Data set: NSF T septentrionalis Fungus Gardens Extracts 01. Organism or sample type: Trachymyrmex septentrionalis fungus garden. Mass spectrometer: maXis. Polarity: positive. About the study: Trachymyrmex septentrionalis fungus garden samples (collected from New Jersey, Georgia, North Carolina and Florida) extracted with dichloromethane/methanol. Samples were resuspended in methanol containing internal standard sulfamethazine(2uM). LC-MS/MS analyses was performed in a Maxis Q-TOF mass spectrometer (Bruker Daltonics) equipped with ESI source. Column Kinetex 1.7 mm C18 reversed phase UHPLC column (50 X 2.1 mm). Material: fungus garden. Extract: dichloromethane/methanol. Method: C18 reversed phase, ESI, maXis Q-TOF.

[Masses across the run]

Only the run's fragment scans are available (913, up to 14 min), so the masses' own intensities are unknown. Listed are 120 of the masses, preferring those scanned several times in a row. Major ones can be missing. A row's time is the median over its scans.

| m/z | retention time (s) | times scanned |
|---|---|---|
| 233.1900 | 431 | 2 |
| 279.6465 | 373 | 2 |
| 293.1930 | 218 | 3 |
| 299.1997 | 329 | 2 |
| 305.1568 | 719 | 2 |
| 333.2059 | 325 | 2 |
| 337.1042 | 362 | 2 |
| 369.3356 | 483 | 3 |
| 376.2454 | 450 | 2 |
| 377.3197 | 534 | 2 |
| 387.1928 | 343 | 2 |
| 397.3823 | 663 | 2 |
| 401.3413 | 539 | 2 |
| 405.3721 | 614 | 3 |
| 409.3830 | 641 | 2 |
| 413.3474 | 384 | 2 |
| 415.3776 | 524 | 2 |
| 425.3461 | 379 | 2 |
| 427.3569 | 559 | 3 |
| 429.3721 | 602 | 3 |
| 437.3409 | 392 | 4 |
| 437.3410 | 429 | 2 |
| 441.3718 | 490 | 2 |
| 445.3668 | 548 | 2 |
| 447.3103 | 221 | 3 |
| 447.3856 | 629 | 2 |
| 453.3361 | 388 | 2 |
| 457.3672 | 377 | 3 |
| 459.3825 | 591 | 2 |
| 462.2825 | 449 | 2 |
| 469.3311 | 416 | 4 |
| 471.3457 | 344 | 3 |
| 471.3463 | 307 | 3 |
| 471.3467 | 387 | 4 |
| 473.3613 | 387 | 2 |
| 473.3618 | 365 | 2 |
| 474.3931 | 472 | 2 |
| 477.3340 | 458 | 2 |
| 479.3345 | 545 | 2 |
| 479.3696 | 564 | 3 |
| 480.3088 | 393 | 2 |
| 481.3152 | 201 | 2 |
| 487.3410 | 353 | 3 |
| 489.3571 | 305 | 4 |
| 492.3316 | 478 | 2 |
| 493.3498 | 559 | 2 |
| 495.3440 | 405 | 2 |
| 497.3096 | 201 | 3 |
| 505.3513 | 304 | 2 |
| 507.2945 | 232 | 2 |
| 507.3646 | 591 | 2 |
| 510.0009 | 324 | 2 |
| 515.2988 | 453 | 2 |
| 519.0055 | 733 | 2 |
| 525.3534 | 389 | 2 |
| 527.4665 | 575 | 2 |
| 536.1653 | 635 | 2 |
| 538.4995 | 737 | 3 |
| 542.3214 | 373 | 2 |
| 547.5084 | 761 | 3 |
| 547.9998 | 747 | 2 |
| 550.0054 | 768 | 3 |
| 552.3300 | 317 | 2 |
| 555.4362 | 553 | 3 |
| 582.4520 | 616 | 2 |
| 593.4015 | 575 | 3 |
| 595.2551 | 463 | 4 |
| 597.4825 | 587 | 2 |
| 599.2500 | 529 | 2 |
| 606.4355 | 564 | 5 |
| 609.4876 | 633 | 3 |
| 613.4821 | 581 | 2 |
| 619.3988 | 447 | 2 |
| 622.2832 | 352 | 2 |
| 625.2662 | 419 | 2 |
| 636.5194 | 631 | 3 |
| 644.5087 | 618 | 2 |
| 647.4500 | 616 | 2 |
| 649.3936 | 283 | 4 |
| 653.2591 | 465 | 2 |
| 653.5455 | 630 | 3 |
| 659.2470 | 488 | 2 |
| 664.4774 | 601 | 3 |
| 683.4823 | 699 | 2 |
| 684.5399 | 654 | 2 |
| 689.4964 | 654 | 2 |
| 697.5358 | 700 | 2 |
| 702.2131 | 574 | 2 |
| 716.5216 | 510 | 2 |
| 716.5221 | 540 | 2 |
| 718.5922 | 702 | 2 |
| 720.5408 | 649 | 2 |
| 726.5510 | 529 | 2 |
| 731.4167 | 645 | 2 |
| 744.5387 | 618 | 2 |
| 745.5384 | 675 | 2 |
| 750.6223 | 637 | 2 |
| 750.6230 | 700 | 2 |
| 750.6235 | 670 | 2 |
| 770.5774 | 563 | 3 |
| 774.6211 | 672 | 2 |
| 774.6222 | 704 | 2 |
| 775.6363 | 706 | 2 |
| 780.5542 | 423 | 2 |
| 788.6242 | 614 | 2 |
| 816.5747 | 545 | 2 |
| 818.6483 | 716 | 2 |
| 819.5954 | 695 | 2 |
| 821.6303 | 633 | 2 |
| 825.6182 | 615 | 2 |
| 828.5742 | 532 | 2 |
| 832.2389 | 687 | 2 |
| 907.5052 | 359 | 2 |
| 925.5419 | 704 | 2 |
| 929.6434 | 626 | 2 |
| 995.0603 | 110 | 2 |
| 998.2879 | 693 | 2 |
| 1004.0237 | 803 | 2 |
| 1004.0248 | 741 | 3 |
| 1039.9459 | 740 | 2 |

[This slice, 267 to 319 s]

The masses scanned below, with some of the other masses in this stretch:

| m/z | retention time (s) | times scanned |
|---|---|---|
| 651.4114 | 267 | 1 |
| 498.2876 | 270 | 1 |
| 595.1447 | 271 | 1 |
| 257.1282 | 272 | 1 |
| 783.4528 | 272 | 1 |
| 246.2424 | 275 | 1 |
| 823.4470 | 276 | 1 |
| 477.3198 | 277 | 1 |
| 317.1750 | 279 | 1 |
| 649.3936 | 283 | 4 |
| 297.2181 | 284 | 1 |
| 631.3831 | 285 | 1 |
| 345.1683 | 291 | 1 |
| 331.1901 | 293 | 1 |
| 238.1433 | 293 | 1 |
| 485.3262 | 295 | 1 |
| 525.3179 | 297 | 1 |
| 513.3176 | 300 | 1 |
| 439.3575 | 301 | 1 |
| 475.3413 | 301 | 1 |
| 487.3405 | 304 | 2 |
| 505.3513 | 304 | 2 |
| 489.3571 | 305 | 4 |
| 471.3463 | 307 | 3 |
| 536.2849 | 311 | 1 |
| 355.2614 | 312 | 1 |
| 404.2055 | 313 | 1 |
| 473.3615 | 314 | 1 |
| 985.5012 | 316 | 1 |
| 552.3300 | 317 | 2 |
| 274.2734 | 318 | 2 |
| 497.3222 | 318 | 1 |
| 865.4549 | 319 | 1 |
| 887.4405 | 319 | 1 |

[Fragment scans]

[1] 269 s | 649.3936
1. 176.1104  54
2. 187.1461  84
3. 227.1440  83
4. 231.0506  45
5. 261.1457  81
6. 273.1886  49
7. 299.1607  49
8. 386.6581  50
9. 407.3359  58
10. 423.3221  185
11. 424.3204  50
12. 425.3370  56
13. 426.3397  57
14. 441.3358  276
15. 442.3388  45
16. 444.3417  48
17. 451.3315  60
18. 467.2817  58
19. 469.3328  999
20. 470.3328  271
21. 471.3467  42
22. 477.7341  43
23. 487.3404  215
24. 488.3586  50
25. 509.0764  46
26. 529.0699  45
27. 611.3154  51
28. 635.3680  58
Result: Likely formula C36H56O10 ([M+H]+, ion C36H57O10+). (p = 0.82).
Fragment ions: m/z 487.3404 C30H47O5+ (C6H10O5 lost); m/z 471.3467 C30H47O4+ (C6H10O6 lost); m/z 469.3328 C30H45O4+ (C6H12O6 lost); m/z 441.3358 C29H45O3+; m/z 407.3359 C22H47O6+; m/z 231.0506 C9H11O7+
Ranked candidates for C36H56O10 [M+H]+: C=C(C)C1CCC2(C(=O)O)CCC3(C)C(CCC4C5(C)CCC(OC6OC(CO)C(O)C(O)C6O)C(C)(C(=O)O)C5CCC43C)C12 0.09; quillaic acid 28-glucoside, CC1(C)CCC2(C(=O)OC3OC(CO)C(O)C(O)C3O)C(O)CC3(C)C(=CCC4C5(C)CCC(O)C(C)(C=O)C5CCC43C)C2C1 0.04; CC1=C2C3=CCC4C5(C)CC(O)C(O)C(C)(CO)C5CCC4(C)C3(C)CCC2(C(=O)OC2OC(CO)C(O)C(O)C2O)CCC1C 0.04; none of these 0.83

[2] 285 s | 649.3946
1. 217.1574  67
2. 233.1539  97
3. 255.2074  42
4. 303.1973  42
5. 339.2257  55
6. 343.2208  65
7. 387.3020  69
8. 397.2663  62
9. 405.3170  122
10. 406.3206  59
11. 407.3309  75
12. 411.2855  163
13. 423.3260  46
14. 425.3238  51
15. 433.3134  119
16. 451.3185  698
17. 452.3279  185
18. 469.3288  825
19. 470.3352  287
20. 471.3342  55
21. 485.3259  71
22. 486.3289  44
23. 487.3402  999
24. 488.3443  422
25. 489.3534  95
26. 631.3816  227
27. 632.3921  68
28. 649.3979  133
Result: Likely formula C36H56O10 ([M+H]+, ion C36H57O10+). (p = 0.92).
Fragment ions: m/z 649.3979 C36H57O10+ precursor; m/z 631.3816 C36H55O9+ (H2O lost); m/z 487.3402 C30H47O5+ (C6H10O5 lost); m/z 485.3259 C30H45O5+ (C6H12O5 lost); m/z 469.3288 C30H45O4+ (C6H12O6 lost); m/z 452.3279 C30H44O3+•; m/z 451.3185 C30H43O3+ (C6H14O7 lost); m/z 433.3134 C23H45O7+; m/z 425.3238 C25H45O5+; m/z 423.3260 C29H43O2+; m/z 407.3309 C29H43O+; m/z 233.1539 C15H21O2+

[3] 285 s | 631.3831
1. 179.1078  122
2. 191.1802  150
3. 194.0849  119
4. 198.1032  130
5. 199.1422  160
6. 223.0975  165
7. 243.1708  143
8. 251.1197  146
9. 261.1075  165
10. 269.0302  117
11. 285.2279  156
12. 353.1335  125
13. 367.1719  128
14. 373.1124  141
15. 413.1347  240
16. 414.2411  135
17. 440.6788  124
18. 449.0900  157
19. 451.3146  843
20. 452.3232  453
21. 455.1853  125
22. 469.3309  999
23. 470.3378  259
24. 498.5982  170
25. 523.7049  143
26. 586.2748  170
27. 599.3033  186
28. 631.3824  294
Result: Tentative composition C36H55O9+. Some main peaks are unassigned, so the spectrum may be mixed.

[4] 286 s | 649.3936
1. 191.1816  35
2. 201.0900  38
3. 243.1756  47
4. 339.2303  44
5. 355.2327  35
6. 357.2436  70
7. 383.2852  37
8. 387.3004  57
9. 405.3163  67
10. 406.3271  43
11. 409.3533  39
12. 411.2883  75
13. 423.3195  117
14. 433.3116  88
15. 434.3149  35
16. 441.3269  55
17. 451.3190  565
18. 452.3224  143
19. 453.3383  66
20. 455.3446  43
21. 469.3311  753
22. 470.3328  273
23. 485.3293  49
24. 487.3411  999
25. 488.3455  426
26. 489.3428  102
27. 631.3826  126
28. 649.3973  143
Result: Likely formula C36H56O10 ([M+H]+, ion C36H57O10+). (p = 0.92).
Fragment ions: m/z 649.3973 C36H57O10+ precursor; m/z 631.3826 C36H55O9+ (H2O lost); m/z 487.3411 C30H47O5+ (C6H10O5 lost); m/z 485.3293 C23H49O10+ (C13H8 lost); m/z 469.3311 C30H45O4+ (C6H12O6 lost); m/z 451.3190 C30H43O3+ (C6H14O7 lost); m/z 411.2883 C27H39O3+; m/z 405.3163 C29H41O+; m/z 357.2436 C23H33O3+; m/z 339.2303 C23H31O2+

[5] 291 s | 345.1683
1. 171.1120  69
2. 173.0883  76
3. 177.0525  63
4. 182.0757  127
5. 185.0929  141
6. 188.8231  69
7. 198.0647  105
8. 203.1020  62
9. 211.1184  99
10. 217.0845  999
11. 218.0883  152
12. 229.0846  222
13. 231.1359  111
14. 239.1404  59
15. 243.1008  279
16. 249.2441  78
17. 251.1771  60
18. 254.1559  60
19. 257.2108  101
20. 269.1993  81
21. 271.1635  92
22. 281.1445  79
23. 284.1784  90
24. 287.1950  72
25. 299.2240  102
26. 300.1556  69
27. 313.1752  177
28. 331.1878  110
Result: Ion formula C20H25O5+; adduct and structure open. A better scan would help confirm this.

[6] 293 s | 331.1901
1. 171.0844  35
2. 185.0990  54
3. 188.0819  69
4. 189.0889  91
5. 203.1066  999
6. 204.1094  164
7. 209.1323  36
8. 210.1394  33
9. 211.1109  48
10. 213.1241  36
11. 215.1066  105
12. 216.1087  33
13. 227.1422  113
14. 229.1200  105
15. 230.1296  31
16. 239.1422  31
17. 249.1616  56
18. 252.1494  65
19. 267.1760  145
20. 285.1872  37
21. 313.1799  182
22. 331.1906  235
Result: Likely 15-Hydroxy-7-oxodehydroabietic acid, CC(C)(O)c1ccc2c(c1)C(=O)CC1C(C)(C(=O)O)CCCC21C or a close isomer (C20H26O4, [M+H]+). (p = 0.76).
Fragment ions: m/z 331.1906 C20H27O4+ precursor; m/z 313.1799 C20H25O3+ (H2O lost); m/z 227.1422 C16H19O+ (C4H8O3 lost); m/z 215.1066 C14H15O2+ (C6H12O2 lost); m/z 211.1109 C15H15O+ (C5H12O3 lost); m/z 203.1066 C13H15O2+ (C7H12O2 lost)
Ranked candidates for C20H26O4 [M+H]+: 15-Hydroxy-7-oxodehydroabietic acid, CC(C)(O)c1ccc2c(c1)C(=O)CC1C(C)(C(=O)O)CCCC21C 0.27; none of these 0.73

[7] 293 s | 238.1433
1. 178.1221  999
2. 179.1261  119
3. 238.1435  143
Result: Tentative composition C13H20NO3+. (p = 0.57).
Fragment ions: m/z 238.1435 C13H20NO3+ precursor; m/z 178.1221 C11H16NO+ (C2H4O2 lost)

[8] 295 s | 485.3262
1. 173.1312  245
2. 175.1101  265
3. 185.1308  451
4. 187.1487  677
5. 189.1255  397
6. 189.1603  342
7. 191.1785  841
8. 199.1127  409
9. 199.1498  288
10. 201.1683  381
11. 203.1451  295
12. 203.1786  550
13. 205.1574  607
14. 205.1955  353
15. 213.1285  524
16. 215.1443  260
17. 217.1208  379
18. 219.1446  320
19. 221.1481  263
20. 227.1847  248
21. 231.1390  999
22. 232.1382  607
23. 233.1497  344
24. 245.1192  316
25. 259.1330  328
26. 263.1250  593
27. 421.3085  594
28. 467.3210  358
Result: Ion formula C30H45O5+; adduct and structure open.

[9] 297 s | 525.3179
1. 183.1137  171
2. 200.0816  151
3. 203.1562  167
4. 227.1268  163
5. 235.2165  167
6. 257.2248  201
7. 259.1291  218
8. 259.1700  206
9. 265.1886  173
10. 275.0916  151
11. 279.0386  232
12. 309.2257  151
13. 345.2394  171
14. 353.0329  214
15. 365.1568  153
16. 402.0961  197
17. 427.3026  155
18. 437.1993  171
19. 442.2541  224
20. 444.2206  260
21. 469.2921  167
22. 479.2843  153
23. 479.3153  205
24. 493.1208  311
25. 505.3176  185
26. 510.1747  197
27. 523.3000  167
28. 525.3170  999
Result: Tentative composition C30H46NaO6+.

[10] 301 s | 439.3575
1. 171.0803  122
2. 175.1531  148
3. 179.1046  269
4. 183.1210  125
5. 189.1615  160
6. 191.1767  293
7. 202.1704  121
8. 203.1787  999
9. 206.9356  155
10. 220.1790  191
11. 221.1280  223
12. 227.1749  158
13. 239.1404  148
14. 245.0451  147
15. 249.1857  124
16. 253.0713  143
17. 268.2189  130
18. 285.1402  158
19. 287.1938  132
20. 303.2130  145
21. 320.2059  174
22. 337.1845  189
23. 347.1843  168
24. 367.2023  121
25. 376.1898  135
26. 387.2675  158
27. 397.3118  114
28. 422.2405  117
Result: Tentative composition C30H47O2+. Some main peaks are unassigned, so the spectrum may be mixed.

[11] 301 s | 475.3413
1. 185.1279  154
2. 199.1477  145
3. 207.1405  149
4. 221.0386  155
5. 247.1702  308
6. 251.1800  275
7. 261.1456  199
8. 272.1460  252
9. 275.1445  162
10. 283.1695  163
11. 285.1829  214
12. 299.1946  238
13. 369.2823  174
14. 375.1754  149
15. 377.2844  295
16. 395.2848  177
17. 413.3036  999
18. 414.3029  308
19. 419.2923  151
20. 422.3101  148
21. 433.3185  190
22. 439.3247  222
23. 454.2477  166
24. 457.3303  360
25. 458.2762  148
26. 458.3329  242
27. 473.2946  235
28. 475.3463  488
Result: Ion formula C29H47O5+; adduct and structure open. Some main peaks are unassigned, so the spectrum may be mixed.

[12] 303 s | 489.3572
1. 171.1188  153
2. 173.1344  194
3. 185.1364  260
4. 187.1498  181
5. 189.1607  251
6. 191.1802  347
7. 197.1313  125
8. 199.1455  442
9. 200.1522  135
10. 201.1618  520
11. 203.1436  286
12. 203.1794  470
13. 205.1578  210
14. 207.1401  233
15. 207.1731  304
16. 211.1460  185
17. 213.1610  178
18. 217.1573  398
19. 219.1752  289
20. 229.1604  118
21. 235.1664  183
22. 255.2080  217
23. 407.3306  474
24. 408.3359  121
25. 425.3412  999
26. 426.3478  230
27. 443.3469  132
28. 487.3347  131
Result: Ion formula C30H49O5+; adduct and structure open.

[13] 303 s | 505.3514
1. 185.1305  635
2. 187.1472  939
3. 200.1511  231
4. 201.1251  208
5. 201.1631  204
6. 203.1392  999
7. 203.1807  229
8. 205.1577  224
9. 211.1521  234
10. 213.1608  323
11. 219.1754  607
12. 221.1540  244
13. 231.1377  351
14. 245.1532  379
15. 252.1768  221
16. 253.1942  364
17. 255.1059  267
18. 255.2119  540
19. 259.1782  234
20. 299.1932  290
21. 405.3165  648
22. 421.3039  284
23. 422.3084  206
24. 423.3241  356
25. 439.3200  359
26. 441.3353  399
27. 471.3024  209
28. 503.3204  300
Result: Ion formula C30H49O6+; adduct and structure open.

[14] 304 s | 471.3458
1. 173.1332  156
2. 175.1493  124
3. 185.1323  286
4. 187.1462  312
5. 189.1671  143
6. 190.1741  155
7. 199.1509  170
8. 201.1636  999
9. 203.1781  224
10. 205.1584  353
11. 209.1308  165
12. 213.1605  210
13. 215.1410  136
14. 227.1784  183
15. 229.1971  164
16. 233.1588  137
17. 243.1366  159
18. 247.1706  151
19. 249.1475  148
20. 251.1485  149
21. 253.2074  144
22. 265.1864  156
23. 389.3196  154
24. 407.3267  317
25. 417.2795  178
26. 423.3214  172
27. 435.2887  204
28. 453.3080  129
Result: Ion formula C30H47O4+; adduct and structure open.

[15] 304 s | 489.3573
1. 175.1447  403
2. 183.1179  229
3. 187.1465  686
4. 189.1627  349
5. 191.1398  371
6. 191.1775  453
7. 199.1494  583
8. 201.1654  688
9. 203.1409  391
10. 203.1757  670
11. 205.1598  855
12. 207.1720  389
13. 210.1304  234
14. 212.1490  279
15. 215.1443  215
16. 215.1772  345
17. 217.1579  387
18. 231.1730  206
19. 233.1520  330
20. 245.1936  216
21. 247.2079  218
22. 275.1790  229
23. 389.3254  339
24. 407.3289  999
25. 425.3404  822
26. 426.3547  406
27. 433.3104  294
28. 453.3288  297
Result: Ion formula C30H49O5+; adduct and structure open.

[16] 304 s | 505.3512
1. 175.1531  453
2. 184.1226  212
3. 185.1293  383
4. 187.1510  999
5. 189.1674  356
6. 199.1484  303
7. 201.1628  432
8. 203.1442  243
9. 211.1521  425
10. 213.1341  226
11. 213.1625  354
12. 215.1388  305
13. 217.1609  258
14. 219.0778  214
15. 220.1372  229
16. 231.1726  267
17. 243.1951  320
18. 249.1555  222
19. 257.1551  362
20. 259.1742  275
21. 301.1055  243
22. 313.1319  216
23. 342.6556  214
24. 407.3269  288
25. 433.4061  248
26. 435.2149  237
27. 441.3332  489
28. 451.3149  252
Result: Ion formula C30H49O6+; adduct and structure open. A better scan would help confirm this. Some main peaks are unassigned, so the spectrum may be mixed.

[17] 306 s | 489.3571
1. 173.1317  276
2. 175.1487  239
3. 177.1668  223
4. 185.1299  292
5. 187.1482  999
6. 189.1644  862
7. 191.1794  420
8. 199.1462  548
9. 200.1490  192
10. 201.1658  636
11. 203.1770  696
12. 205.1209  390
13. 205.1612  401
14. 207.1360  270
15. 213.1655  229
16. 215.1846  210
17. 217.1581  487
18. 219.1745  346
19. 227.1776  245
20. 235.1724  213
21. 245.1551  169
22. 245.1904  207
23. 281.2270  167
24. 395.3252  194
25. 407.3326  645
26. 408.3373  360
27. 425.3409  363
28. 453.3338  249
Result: Ion formula C30H49O5+; adduct and structure open.

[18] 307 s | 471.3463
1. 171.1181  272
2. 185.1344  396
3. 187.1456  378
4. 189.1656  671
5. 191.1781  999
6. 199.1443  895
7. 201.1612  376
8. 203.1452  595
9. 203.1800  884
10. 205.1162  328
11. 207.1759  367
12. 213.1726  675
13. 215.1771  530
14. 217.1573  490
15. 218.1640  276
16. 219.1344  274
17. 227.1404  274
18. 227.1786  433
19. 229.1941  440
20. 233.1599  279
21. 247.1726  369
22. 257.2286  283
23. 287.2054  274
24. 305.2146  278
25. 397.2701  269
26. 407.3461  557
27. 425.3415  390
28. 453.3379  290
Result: Ion formula C30H47O4+; adduct and structure open. Some main peaks are unassigned, so the spectrum may be mixed.

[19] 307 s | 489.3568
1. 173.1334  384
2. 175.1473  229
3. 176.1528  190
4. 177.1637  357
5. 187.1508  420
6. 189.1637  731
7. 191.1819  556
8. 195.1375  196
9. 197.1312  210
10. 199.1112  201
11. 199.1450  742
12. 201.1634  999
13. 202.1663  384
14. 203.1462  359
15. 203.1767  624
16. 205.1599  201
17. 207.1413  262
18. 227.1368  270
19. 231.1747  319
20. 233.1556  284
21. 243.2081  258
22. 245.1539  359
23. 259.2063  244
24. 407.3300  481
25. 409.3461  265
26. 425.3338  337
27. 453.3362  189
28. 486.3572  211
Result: Ion formula C30H49O5+; adduct and structure open.

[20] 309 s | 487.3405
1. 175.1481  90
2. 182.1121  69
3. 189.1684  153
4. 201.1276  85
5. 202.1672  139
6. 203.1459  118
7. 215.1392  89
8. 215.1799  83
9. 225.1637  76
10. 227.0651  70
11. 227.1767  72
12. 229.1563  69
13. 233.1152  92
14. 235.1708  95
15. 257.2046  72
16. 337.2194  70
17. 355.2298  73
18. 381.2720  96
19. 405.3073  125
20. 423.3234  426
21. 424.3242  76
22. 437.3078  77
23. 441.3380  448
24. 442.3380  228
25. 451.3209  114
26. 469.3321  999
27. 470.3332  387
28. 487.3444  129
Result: Likely formula C30H46O5 ([M+H]+, ion C30H47O5+). (p = 0.72).
Fragment ions: m/z 487.3444 C30H47O5+ precursor; m/z 469.3321 C30H45O4+ (H2O lost); m/z 451.3209 C30H43O3+ (2 H2O lost); m/z 441.3380 C29H45O3+ (CH2O2 lost); m/z 423.3234 C29H43O2+ (CH2O2 + H2O lost); m/z 225.1637 C17H21+; m/z 215.1799 C16H23+; m/z 201.1276 C14H17O+; m/z 175.1481 C13H19+

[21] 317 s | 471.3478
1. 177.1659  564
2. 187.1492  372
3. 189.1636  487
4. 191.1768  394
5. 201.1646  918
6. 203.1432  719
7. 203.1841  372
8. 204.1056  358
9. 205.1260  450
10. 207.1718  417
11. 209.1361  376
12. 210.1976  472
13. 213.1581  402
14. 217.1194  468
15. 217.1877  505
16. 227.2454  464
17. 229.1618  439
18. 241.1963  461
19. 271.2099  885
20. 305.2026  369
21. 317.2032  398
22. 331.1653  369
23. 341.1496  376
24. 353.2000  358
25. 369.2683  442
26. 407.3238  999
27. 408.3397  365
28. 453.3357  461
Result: Tentative composition C30H47O4+. Some main peaks are unassigned, so the spectrum may be mixed.

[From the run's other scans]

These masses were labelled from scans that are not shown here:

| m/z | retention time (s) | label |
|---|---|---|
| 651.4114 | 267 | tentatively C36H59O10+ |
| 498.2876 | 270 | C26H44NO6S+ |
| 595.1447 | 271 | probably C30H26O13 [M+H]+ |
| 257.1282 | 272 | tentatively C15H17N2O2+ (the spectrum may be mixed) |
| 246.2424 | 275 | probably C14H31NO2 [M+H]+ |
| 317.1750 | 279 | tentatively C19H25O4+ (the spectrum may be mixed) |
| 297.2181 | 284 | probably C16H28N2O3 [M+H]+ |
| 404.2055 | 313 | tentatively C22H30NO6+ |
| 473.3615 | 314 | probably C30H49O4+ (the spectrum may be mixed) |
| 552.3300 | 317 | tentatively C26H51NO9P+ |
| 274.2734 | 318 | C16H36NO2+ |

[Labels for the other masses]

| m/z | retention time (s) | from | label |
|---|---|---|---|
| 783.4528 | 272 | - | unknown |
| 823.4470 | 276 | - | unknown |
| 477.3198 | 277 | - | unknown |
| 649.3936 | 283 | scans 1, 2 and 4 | probably C36H56O10 [M+H]+ |
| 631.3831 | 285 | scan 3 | tentatively C36H55O9+ (the spectrum may be mixed) |
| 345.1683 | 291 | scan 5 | probably C20H25O5+ |
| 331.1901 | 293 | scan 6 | likely 15-Hydroxy-7-oxodehydroabietic acid or an isomer, C20H26O4 [M+H]+ |
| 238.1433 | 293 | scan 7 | tentatively C13H20NO3+ |
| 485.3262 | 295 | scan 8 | probably C30H45O5+ |
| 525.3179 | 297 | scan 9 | tentatively C30H46NaO6+ |
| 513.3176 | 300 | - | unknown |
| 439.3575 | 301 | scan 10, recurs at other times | tentatively C30H47O2+ (the spectrum may be mixed) (perhaps background, or a peak's tail) |
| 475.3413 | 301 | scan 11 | probably C29H47O5+ (the spectrum may be mixed) |
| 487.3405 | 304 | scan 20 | probably C30H46O5 [M+H]+ |
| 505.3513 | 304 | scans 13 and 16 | probably C30H49O6+ |
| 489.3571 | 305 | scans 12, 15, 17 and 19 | probably C30H49O5+ |
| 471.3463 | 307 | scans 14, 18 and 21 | probably C30H47O4+ |
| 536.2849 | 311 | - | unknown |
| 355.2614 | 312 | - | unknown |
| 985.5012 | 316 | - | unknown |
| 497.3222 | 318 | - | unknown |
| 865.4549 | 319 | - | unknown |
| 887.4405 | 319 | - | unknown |